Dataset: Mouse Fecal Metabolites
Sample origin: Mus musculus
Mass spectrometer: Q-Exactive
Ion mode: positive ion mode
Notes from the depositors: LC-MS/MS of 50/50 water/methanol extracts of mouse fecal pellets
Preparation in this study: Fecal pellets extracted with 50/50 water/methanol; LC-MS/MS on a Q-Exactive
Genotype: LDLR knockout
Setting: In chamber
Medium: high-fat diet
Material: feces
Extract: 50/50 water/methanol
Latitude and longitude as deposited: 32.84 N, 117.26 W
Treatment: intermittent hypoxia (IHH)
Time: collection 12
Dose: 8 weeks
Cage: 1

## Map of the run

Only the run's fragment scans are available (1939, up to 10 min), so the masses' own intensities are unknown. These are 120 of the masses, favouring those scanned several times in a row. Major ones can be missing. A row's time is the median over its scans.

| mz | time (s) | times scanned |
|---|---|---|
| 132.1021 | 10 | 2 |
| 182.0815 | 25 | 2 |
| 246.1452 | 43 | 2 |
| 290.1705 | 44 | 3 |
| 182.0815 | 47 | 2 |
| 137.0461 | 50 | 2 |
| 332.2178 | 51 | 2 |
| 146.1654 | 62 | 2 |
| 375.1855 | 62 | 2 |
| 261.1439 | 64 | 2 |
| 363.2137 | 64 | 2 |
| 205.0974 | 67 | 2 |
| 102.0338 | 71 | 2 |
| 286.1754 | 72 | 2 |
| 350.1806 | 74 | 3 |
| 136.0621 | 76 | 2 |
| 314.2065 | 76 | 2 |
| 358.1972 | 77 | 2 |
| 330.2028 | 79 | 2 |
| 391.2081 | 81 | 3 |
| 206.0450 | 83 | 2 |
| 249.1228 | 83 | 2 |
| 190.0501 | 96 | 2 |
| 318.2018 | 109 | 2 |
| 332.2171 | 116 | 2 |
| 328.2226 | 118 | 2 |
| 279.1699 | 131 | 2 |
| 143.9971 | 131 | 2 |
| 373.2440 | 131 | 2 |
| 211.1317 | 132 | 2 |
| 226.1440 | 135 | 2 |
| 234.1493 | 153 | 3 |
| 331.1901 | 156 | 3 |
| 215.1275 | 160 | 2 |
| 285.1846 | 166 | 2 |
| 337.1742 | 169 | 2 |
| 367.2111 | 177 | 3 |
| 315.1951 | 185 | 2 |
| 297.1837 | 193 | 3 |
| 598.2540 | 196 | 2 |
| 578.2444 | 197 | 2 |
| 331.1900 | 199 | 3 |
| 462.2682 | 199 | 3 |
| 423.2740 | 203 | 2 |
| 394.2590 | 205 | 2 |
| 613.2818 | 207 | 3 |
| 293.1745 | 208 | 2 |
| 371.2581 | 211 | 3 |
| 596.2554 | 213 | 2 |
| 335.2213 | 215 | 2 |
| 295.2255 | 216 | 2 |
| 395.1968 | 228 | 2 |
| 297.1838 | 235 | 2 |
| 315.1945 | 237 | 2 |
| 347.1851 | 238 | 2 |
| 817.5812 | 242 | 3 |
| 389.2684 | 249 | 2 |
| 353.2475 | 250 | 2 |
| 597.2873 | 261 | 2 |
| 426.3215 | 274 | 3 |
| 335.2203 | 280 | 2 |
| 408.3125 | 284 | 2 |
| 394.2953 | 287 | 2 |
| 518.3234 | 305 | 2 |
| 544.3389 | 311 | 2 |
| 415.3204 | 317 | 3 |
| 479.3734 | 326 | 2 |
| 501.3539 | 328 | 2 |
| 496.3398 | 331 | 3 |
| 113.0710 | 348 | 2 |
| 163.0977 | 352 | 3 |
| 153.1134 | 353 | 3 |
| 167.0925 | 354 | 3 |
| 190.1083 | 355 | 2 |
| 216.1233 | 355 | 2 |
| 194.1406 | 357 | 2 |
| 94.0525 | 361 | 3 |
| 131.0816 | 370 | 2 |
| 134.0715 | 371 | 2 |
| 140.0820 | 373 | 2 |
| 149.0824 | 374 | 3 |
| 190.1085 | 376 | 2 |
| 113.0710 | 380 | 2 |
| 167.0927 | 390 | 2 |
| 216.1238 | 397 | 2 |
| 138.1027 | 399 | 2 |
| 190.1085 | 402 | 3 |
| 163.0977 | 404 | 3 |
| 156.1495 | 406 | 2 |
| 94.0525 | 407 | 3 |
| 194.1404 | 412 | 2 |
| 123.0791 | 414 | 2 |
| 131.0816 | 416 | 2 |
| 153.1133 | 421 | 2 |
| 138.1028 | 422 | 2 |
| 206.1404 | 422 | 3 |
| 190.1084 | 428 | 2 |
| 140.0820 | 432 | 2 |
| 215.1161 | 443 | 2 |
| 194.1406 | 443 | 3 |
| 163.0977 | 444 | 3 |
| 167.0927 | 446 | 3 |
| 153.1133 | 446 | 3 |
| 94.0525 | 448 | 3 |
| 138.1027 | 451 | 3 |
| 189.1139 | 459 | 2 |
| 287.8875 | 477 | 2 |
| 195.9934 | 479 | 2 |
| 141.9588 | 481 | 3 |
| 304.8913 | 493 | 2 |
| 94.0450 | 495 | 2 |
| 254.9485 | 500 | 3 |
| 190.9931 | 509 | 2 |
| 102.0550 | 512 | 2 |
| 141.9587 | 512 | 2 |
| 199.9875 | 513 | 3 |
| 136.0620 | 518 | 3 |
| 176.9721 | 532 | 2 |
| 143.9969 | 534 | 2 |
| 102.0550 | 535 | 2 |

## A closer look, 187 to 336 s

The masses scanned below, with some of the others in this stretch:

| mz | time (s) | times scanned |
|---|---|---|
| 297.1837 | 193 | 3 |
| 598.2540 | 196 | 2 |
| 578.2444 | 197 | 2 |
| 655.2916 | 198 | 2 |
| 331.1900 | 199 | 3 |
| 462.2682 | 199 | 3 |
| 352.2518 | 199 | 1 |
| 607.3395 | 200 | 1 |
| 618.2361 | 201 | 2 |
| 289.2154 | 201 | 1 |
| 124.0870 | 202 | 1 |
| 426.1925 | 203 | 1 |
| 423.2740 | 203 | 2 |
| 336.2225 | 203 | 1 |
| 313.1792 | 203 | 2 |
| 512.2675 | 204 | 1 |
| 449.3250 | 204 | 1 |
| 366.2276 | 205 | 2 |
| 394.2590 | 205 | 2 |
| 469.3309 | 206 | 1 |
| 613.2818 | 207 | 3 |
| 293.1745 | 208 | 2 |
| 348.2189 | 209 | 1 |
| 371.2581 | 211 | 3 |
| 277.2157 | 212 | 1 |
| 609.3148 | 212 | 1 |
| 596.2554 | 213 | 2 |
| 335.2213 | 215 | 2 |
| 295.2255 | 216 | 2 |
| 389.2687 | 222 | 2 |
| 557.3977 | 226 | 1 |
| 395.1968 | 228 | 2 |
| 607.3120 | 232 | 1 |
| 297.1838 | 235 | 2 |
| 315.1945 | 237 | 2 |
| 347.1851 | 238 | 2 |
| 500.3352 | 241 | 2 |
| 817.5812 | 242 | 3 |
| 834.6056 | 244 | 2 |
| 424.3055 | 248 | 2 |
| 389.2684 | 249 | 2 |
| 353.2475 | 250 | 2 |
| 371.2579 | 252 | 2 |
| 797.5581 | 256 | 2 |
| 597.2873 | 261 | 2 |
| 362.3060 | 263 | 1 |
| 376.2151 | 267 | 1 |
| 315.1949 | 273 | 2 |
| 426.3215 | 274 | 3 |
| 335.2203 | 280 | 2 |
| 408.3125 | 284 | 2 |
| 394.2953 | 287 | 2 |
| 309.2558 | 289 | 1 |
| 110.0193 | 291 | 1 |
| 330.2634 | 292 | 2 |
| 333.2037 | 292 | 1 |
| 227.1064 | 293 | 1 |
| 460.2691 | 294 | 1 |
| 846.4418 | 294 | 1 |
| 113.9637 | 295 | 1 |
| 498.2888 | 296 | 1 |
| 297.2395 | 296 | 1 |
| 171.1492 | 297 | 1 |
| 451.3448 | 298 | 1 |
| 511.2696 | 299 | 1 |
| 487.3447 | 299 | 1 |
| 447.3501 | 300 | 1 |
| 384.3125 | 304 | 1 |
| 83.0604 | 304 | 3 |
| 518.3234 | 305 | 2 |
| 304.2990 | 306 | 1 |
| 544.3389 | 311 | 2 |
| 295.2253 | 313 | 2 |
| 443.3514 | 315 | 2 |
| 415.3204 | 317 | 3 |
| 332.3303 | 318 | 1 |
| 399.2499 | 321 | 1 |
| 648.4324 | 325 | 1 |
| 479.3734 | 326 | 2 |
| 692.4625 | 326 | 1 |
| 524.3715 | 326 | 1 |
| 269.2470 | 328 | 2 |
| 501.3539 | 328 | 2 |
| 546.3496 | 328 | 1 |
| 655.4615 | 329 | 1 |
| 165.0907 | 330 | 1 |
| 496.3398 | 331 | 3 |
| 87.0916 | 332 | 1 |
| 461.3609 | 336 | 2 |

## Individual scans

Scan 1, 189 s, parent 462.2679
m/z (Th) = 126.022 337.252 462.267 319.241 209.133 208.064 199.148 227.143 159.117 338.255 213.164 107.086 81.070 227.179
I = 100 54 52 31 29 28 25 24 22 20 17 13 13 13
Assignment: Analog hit: Taurodeoxycholic acid | CC(CCC(=O)NCCS(=O)(=O)O)C1CCC2C3CCC4CC(O)CCC4(C)C3CC(O)C12C | [M+H-2H2O]+ | delta -2.0157 | -H2. Ion formula C26H40NO4S+. The link is tentative.
Peak formulas, by exact mass: 107.086 C8H11+; 126.022 C2H8NO3S+; 159.117 C12H15+; 199.148 C15H19+; 208.064 C7H14NO4S+; 209.133 C16H17+; 213.164 C16H21+; 227.143 C16H19O+; 227.179 C17H23+; 319.241 C24H31+; 337.252 C24H33O+; 462.267 C26H40NO4S+ (precursor)

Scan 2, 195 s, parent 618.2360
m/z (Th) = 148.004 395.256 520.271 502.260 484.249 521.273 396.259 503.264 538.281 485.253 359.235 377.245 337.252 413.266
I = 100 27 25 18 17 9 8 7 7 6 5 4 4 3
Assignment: [M+Na]+ of C26H45NO10S2; a weak lead is 3-Sulfocholyltaurine, CC(CCC(=O)NCCS(=O)(=O)O)C1CCC2C3C(O)CC4CC(OS(=O)(=O)O)CCC4(C)C3CC(O)C12C or something close to it. Likely class: Steroids and steroid derivatives.
Chance of each structure for C26H45NO10S2 [M+Na]+: 3-Sulfocholyltaurine, CC(CCC(=O)NCCS(=O)(=O)O)C1CCC2C3C(O)CC4CC(OS(=O)(=O)O)CCC4(C)C3CC(O)C12C, p=14%; CC(CCC(=O)NCCS(=O)(=O)O)C1CCC2C3C(OS(=O)(=O)O)CC4CC(O)CCC4(C)C3CC(O)C12C, p=9%; CC(CCC(=O)NCCS(=O)(=O)O)C1CCC2C3C(OS(=O)(=O)O)C(O)C4CC(O)CCC4(C)C3CCC12C, p=7%; none of these, p=70%
Peak formulas, by exact mass: 520.271 C26H43NNaO6S+ (loss of H2O4S); 538.281 C26H45NNaO7S+ (loss of SO3)

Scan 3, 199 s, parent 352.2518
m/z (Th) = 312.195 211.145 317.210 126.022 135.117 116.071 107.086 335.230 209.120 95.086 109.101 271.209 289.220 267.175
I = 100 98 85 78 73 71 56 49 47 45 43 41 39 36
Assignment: By mass alone: 135.117 C10H15+, 116.071 C5H10NO2+, 109.101 C8H13+, 107.086 C8H11+, 95.086 C7H11+. No confident formula. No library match.

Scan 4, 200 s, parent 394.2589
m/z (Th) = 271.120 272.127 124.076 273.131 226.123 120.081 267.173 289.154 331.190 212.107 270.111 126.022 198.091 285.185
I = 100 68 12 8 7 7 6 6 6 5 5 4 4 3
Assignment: C22H36NO5+; most likely C22H32O5 as [M+NH4]+. No structure assigned. Much of the strong signal is not assigned to this ion.

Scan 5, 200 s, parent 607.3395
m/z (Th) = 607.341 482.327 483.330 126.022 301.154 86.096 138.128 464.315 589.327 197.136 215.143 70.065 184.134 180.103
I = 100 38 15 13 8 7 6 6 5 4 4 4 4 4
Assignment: Precursor loses H2O to 589.327. By mass alone: 138.128 C9H16N+, 86.096 C5H12N+, 70.065 C4H8N+. Possible markers: 86.096 (leucine or isoleucine immonium). Tentative formulas, best first: C32H51N2O7S+ 0.19. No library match.

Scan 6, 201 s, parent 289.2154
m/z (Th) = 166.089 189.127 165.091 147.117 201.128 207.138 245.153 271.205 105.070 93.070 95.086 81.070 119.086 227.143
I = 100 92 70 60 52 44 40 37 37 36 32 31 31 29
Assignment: Best ion formula, uncertain: C19H29O2+. This scan alone may not settle the call.
Peak formulas, by exact mass: 81.070 C6H9+; 93.070 C7H9+; 95.086 C7H11+; 105.070 C8H9+; 119.086 C9H11+; 147.117 C11H15+; 165.091 C10H13O2+; 189.127 C13H17O+; 201.128 C14H17O+ (loss of C5H12O); 207.138 C13H19O2+ (loss of C6H10); 227.143 C16H19O+; 245.153 C16H21O2+ (loss of C3H8); 271.205 C19H27O+ (loss of H2O)

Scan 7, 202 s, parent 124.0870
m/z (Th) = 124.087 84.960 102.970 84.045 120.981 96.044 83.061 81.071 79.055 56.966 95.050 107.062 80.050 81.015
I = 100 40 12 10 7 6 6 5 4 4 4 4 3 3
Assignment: Best ion formula, uncertain: C6H10N3+.

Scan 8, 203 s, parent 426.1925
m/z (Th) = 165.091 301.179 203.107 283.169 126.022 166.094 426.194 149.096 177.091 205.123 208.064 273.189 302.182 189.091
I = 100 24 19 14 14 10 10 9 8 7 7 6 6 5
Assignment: C21H32NO6S+; most likely C21H31NO6S as [M+H]+. No structure assigned.
Peak formulas, by exact mass: 126.022 C2H8NO3S+; 149.096 C10H13O+; 165.091 C10H13O2+; 177.091 C11H13O2+; 189.091 C12H13O2+; 203.107 C13H15O2+; 205.123 C13H17O2+; 208.064 C7H14NO4S+; 273.189 C15H29O2S+; 283.169 C19H23O2+; 301.179 C19H25O3+; 426.194 C21H32NO6S+ (precursor)

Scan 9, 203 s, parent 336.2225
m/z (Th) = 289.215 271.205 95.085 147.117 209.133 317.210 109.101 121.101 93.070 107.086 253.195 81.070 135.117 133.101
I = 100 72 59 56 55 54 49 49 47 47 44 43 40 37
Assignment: Best ion formula, uncertain: C20H31O4+. The selected precursor is its M+1 isotope peak.

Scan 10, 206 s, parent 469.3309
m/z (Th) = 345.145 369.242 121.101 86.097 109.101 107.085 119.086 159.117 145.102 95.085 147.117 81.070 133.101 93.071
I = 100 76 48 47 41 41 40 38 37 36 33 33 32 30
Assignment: By mass alone: 159.117 C12H15+, 147.117 C11H15+, 145.102 C11H13+, 133.101 C10H13+, 121.101 C9H13+, 119.086 C9H11+, 109.101 C8H13+, 107.085 C8H11+, 95.085 C7H11+, 93.071 C7H9+, 86.097 C5H12N+, 81.070 C6H9+. Possible markers: 86.097 (leucine or isoleucine immonium). No confident formula. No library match.

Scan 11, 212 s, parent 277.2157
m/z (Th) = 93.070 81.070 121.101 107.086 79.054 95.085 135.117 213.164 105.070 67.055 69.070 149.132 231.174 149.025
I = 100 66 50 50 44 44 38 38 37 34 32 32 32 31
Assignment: FA 18:4, C18H28O2, [M+H]+ (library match).
Peak formulas, by exact mass: 67.055 C5H7+; 69.070 C5H9+; 79.054 C6H7+; 81.070 C6H9+; 93.070 C7H9+; 95.085 C7H11+; 105.070 C8H9+; 107.086 C8H11+; 121.101 C9H13+; 135.117 C10H15+; 149.132 C11H17+

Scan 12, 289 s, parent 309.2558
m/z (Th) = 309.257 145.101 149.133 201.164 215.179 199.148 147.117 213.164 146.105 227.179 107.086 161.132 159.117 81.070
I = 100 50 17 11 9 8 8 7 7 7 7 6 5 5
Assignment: Best ion formula, uncertain: C23H33+. Possibly formed in the source.
Peak formulas, by exact mass: 81.070 C6H9+; 107.086 C8H11+; 145.101 C11H13+; 147.117 C11H15+; 149.133 C11H17+; 159.117 C12H15+; 161.132 C12H17+; 199.148 C15H19+; 201.164 C15H21+; 213.164 C16H21+ (loss of C7H12); 215.179 C16H23+ (loss of C7H10); 227.179 C17H23+ (loss of C6H10); 309.257 C23H33+ (precursor)

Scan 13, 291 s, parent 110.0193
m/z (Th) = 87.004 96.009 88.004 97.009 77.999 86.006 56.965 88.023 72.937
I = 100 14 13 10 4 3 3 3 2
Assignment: Likely inorganic or metal-containing ion. This scan alone may not settle the call.

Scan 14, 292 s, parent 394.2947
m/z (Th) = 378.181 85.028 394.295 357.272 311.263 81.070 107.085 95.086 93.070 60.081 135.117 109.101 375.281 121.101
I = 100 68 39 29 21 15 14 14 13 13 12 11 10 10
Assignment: The ion is C23H40NO4+. Likely class: Fatty Acyls. This scan alone may not settle the call.
Peak formulas, by exact mass: 60.081 C3H10N+; 81.070 C6H9+; 85.028 C4H5O2+; 93.070 C7H9+; 95.086 C7H11+; 107.085 C8H11+; 109.101 C8H13+; 121.101 C9H13+; 135.117 C10H15+; 394.295 C23H40NO4+ (precursor)

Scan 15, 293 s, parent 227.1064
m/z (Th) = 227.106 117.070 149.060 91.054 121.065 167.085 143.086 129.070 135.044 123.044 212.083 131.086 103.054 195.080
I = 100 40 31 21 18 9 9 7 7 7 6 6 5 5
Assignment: [M+H]+ of C15H14O2; best candidate, uncertain: Pinosylvin methyl ether, COc1cc(O)cc(C=Cc2ccccc2)c1. Likely class: Stilbenes.
Chance of each structure for C15H14O2 [M+H]+: Pinosylvin methyl ether, COc1cc(O)cc(C=Cc2ccccc2)c1, p=65%; C=C1C(OC)=CC(=O)C1C=Cc1ccccc1, p=4%; 5-methoxy-2-[(E)-2-phenylethenyl]phenol, COc1ccc(C=Cc2ccccc2)c(O)c1, p=3%; none of these, p=28%
Peak formulas, by exact mass: 91.054 C7H7+; 103.054 C8H7+; 117.070 C9H9+; 121.065 C8H9O+; 123.044 C7H7O2+; 129.070 C10H9+ (loss of C5H6O2); 131.086 C10H11+ (loss of C5H4O2); 135.044 C8H7O2+ (loss of C7H8); 143.086 C11H11+ (loss of C4H4O2); 149.060 C9H9O2+ (loss of C6H6); 167.085 C13H11+ (loss of C2H4O2); 195.080 C14H11O+ (loss of CH4O); 227.106 C15H15O2+ (precursor)

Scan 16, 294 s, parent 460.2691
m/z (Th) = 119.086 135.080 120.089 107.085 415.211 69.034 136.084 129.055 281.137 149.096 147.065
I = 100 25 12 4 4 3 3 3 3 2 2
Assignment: By mass alone: 119.086 C9H11+. No confident formula. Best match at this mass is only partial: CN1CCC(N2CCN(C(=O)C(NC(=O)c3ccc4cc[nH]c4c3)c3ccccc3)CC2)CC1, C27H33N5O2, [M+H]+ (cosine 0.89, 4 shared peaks).

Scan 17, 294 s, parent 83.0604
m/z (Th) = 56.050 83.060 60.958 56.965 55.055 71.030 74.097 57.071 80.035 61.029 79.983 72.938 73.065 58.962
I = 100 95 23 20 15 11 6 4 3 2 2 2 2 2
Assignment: [M+H]+ of C4H6N2; best candidate, uncertain: Fomepizole, Cc1cn[nH]c1.
Chance of each structure for C4H6N2 [M+H]+: Fomepizole, Cc1cn[nH]c1, p=67%; 4-methylimidazole, Cc1cnc[nH]1, p=7%; none of these, p=26%
Peak formulas, by exact mass: 56.050 C3H6N+ (loss of HCN); 83.060 C4H7N2+ (precursor)

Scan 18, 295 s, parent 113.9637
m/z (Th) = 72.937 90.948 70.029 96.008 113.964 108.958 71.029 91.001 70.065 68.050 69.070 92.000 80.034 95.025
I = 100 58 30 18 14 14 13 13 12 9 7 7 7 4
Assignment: Probably not a sample metabolite as such: iron adduct ion, FeC2H4NO+.

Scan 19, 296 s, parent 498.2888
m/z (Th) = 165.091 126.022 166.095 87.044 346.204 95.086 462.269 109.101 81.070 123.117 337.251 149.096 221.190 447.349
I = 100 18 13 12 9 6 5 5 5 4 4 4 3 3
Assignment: C26H44NO6S+; most likely C26H43NO6S as [M+H]+. No structure assigned. Likely class: Prenol lipids.
Chance of each structure for C26H43NO6S [M+H]+: Cc1c(C)c2c(c(C)c1O)CCC(C)(CCCC(C)CCCC(C)C(=O)NCCS(=O)(=O)O)O2 (in silico), p=15%; none of these, p=85%
Peak formulas, by exact mass: 81.070 C6H9+; 87.044 C4H7O2+; 95.086 C7H11+; 109.101 C8H13+; 123.117 C9H15+; 126.022 C2H8NO3S+; 165.091 C10H13O2+; 462.269 C26H40NO4S+ (loss of 2 H2O)

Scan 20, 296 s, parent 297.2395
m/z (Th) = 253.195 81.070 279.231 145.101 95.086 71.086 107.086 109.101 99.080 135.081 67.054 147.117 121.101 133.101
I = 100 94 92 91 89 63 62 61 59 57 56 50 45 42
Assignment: The ion is C18H33O3+. This scan alone may not settle the call.
Peak formulas, by exact mass: 67.054 C5H7+; 71.086 C5H11+; 81.070 C6H9+; 95.086 C7H11+; 99.080 C6H11O+; 107.086 C8H11+; 109.101 C8H13+; 121.101 C9H13+; 133.101 C10H13+; 135.081 C9H11O+; 145.101 C11H13+; 147.117 C11H15+; 279.231 C18H31O2+ (loss of H2O)

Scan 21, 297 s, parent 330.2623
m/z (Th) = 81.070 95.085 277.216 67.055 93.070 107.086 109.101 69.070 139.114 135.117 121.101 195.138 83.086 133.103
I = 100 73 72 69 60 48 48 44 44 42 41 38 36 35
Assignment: The ion is C18H36NO4+. This scan alone may not settle the call.
Peak formulas, by exact mass: 67.055 C5H7+; 69.070 C5H9+; 81.070 C6H9+; 83.086 C6H11+; 93.070 C7H9+; 95.085 C7H11+; 107.086 C8H11+; 109.101 C8H13+; 121.101 C9H13+; 135.117 C10H15+; 277.216 C18H29O2+ (loss of 2 H2O + NH3)

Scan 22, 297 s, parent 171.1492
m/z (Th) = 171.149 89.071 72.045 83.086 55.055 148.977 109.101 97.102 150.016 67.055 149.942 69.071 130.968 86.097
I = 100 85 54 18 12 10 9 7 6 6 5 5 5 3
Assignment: C9H19N2O+; most likely C9H18N2O as [M+H]+. No structure assigned.
Chance of each structure for C9H18N2O [M+H]+: 3-Cyclohexyl-1,1-dimethylurea, CN(C)C(=O)NC1CCCCC1, p=16%; none of these, p=84%
Peak formulas, by exact mass: 55.055 C4H7+; 67.055 C5H7+; 69.071 C5H9+; 72.045 C3H6NO+ (loss of C6H13N); 83.086 C6H11+ (loss of C3H8N2O); 89.071 C3H9N2O+ (loss of C6H10); 97.102 C7H13+ (loss of C2H6N2O); 109.101 C8H13+ (loss of CH6N2O); 171.149 C9H19N2O+ (precursor)

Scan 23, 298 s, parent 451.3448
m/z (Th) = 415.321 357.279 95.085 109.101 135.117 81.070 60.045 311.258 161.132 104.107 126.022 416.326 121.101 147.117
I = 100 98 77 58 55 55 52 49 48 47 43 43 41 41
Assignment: By mass alone: 161.132 C12H17+, 147.117 C11H15+, 135.117 C10H15+, 121.101 C9H13+, 109.101 C8H13+, 104.107 C5H14NO+, 95.085 C7H11+, 81.070 C6H9+, 60.045 C2H6NO+. Possible markers: 104.107 (choline). No confident formula. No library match.

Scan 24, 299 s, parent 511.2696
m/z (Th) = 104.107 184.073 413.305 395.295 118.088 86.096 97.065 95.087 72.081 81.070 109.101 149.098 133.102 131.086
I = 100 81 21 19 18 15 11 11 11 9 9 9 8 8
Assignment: By mass alone: 133.102 C10H13+, 131.086 C10H11+, 109.101 C8H13+, 104.107 C5H14NO+, 95.087 C7H11+, 86.096 C5H12N+, 81.070 C6H9+, 72.081 C4H10N+. Possible markers: 104.107 (choline). No confident formula. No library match.

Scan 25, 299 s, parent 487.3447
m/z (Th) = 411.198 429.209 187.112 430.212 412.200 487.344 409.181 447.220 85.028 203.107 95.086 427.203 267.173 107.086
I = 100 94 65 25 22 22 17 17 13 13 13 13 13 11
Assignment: Best ion formula, uncertain: C30H47O5+. This scan alone may not settle the call. Much of the strong signal is not assigned to this ion.

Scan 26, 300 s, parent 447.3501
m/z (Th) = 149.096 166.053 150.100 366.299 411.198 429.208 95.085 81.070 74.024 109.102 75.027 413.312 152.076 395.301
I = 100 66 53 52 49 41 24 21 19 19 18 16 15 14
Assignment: By mass alone: 109.102 C8H13+, 95.085 C7H11+, 81.070 C6H9+, 74.024 C2H4NO2+. No confident formula. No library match.

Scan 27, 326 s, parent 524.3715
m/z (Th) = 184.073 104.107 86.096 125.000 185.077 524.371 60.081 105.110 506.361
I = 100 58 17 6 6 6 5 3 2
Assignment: [M+H]+ of LPC 18:0, C26H54NO7P (rule-based lipid annotation). Branching and the place of the chain on the backbone are not determined.
Peak formulas, by exact mass: 60.081 C3H10N+; 86.096 C5H12N+; 104.107 C5H14NO+; 125.000 C2H6O4P+; 184.073 C5H15NO4P+; 524.371 C26H55NO7P+ (precursor)

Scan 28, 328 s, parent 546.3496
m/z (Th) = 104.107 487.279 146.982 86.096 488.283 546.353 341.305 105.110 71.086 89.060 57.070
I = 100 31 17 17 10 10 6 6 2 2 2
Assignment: Appears at about the same time as scan 27, and together they fit one molecule, C26H54NO7P, as [M+H]+ there and [M+Na]+ here. So this ion is probably C26H54NNaO7P+.
Peak formulas, by exact mass: 86.096 C5H12N+; 104.107 C5H14NO+; 146.982 C2H5NaO4P+; 341.305 C21H41O3+; 487.279 C23H45NaO7P+ (loss of C3H9N); 546.353 C26H54NNaO7P+ (precursor)

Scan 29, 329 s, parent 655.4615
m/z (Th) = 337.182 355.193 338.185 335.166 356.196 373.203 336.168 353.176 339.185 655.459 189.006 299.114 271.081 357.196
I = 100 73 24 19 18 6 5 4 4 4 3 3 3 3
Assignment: Best ion formula, uncertain: C33H67O12+. This ion alone may not settle the call.
Peak formulas, by exact mass: 337.182 C22H25O3+; 355.193 C22H27O4+; 655.459 C33H67O12+ (precursor)

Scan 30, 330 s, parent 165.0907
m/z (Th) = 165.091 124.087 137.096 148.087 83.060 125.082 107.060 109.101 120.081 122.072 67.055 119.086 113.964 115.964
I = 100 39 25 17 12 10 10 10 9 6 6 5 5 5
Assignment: Precursor loses CO to 137.096, CH2O2 to 119.086. Tentative formulas, best first: C10H13O2+ 0.84. Under C10H13O2+: peaks explained: 137.096 C9H13O+, 119.086 C9H11+, 109.101 C8H13+, 67.055 C5H7+. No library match.

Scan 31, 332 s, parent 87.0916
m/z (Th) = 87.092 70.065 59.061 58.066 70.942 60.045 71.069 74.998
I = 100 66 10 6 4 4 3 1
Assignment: [M+H]+ of C4H10N2; best candidate, uncertain: Piperazine, C1CNCCN1.
Chance of each structure for C4H10N2 [M+H]+: Piperazine, C1CNCCN1, p=70%; pyrrolidin-3-amine, NC1CCNC1, p=4%; none of these, p=26%
Peak formulas, by exact mass: 58.066 C3H8N+ (loss of CH3N); 59.061 C2H7N2+ (loss of C2H4); 70.065 C4H8N+ (loss of NH3); 87.092 C4H11N2+ (precursor)

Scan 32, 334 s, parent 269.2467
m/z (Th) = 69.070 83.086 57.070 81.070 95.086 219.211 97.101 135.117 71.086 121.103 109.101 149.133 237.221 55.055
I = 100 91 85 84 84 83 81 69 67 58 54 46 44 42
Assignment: The ion is C17H33O2+. This scan alone may not settle the call.
Peak formulas, by exact mass: 55.055 C4H7+; 57.070 C4H9+; 69.070 C5H9+; 71.086 C5H11+; 81.070 C6H9+; 83.086 C6H11+; 95.086 C7H11+; 97.101 C7H13+; 109.101 C8H13+; 135.117 C10H15+; 219.211 C16H27+; 237.221 C16H29O+ (loss of CH4O)

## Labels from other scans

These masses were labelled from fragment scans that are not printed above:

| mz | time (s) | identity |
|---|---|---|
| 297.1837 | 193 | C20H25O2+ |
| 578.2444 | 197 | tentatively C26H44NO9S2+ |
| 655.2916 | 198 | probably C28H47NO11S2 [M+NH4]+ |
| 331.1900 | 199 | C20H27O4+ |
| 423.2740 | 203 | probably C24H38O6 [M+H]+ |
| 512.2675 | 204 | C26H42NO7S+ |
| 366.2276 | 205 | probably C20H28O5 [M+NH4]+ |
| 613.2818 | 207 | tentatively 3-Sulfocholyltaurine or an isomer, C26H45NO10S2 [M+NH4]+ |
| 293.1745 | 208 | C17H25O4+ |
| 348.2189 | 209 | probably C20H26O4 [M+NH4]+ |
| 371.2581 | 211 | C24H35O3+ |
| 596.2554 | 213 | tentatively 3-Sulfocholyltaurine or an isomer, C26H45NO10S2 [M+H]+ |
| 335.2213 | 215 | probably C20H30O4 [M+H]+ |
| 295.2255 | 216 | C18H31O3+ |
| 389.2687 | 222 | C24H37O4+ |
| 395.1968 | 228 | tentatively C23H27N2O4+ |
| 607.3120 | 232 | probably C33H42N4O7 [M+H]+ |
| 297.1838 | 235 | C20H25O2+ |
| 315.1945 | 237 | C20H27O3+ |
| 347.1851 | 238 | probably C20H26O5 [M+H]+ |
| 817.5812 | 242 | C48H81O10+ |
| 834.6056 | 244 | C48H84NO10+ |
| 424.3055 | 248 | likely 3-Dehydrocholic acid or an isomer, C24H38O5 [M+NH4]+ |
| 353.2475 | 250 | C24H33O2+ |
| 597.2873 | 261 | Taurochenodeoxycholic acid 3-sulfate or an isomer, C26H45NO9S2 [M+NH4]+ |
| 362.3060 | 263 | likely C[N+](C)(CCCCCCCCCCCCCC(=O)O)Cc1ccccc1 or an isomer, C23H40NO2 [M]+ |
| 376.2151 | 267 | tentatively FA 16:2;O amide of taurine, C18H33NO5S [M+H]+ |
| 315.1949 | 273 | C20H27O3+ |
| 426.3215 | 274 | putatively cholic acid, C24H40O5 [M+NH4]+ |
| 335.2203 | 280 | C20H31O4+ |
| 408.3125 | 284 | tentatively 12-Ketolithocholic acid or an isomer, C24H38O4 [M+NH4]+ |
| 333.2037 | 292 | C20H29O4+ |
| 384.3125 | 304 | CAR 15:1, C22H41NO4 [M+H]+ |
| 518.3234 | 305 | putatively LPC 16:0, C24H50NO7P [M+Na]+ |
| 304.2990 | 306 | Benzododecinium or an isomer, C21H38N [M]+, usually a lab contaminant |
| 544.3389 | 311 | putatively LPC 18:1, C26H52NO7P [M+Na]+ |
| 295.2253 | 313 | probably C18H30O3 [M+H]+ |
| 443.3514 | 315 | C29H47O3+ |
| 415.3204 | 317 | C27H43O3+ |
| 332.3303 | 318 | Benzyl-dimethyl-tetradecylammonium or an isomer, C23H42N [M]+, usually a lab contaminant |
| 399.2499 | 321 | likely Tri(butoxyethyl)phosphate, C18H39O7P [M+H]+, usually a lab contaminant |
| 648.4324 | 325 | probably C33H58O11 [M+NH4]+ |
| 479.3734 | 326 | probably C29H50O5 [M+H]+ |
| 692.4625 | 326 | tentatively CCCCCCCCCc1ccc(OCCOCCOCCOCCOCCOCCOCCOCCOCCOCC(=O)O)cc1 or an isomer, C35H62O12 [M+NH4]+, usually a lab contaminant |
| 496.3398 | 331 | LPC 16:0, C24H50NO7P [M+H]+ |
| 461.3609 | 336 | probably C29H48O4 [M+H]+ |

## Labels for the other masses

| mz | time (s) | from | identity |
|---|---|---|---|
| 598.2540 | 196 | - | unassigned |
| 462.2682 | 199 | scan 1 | C26H40NO4S+ |
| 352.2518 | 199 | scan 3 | unassigned |
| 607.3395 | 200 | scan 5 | unassigned |
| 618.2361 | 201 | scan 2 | tentatively 3-Sulfocholyltaurine or an isomer, C26H45NO10S2 [M+Na]+ |
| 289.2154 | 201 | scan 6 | tentatively C19H29O2+ |
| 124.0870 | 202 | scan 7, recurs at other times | tentatively C6H10N3+ (perhaps background, or a peak's tail) |
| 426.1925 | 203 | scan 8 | probably C21H31NO6S [M+H]+ |
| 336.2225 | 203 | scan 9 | perhaps an isotope peak of C20H31O4+ |
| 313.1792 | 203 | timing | probably [M+H-2H2O]+ of the molecule that gives 366.2276 (C20H28O5) |
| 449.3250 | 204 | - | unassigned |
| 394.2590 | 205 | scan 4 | probably C22H32O5 [M+NH4]+ (the spectrum may be mixed) |
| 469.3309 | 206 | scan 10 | unassigned |
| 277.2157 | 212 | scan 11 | putatively FA 18:4, C18H28O2 [M+H]+ |
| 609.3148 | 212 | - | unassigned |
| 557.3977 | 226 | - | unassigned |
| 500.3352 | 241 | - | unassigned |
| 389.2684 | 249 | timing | probably [M+H-H2O]+ of the molecule that gives 424.3055 (likely 3-Dehydrocholic acid or an isomer) |
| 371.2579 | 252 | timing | probably [M+H-2H2O]+ of the molecule that gives 424.3055 (likely 3-Dehydrocholic acid or an isomer) |
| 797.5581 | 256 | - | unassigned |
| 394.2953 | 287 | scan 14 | probably C23H40NO4+ |
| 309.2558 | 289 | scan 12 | tentatively C23H33+ |
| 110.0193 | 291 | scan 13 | probably an inorganic or metal-containing ion |
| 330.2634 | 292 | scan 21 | probably C18H36NO4+ |
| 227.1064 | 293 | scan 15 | tentatively Pinosylvin methyl ether, C15H14O2 [M+H]+ |
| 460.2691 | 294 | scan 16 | unassigned |
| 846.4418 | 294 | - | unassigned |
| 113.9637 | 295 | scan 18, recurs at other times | probably an iron adduct ion (perhaps background, or a peak's tail) |
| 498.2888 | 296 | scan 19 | probably C26H43NO6S [M+H]+ |
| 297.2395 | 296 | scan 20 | probably C18H33O3+ |
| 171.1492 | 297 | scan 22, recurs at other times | probably C9H18N2O [M+H]+ (perhaps background, or a peak's tail) |
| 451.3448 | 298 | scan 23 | unassigned |
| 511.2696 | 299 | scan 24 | unassigned |
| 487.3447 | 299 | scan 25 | tentatively C30H47O5+ (the spectrum may be mixed) |
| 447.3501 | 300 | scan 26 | unassigned |
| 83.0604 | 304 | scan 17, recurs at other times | tentatively Fomepizole, C4H6N2 [M+H]+ (perhaps background, or a peak's tail) |
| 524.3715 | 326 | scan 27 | LPC 18:0, C26H54NO7P [M+H]+ |
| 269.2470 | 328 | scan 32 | probably C17H33O2+ |
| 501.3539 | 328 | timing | probably [M+Na]+ of the molecule that gives 479.3734 (C29H50O5) |
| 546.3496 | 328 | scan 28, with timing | probably [M+Na]+ of the molecule that gives 524.3715 (LPC 18:0) |
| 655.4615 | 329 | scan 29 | tentatively C33H67O12+ |
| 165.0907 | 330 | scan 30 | unassigned |
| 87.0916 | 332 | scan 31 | tentatively Piperazine, C4H10N2 [M+H]+ |

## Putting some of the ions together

- At 205 s, 2 masses probably come from one molecule, C20H28O5: 366.2276 [M+NH4]+ and 313.1792 [M+H-2H2O]+.
- At 248 s, 3 masses probably come from one molecule, likely 3-Dehydrocholic acid or an isomer (C24H38O5): 424.3055 [M+NH4]+, 389.2684 [M+H-H2O]+ and 371.2579 [M+H-2H2O]+.
- At 326 s, 2 masses probably come from one molecule, C29H50O5: 479.3734 [M+H]+ and 501.3539 [M+Na]+.
- At 326 s, 2 masses probably come from one molecule, LPC 18:0 (C26H54NO7P): 524.3715 [M+H]+ and 546.3496 [M+Na]+.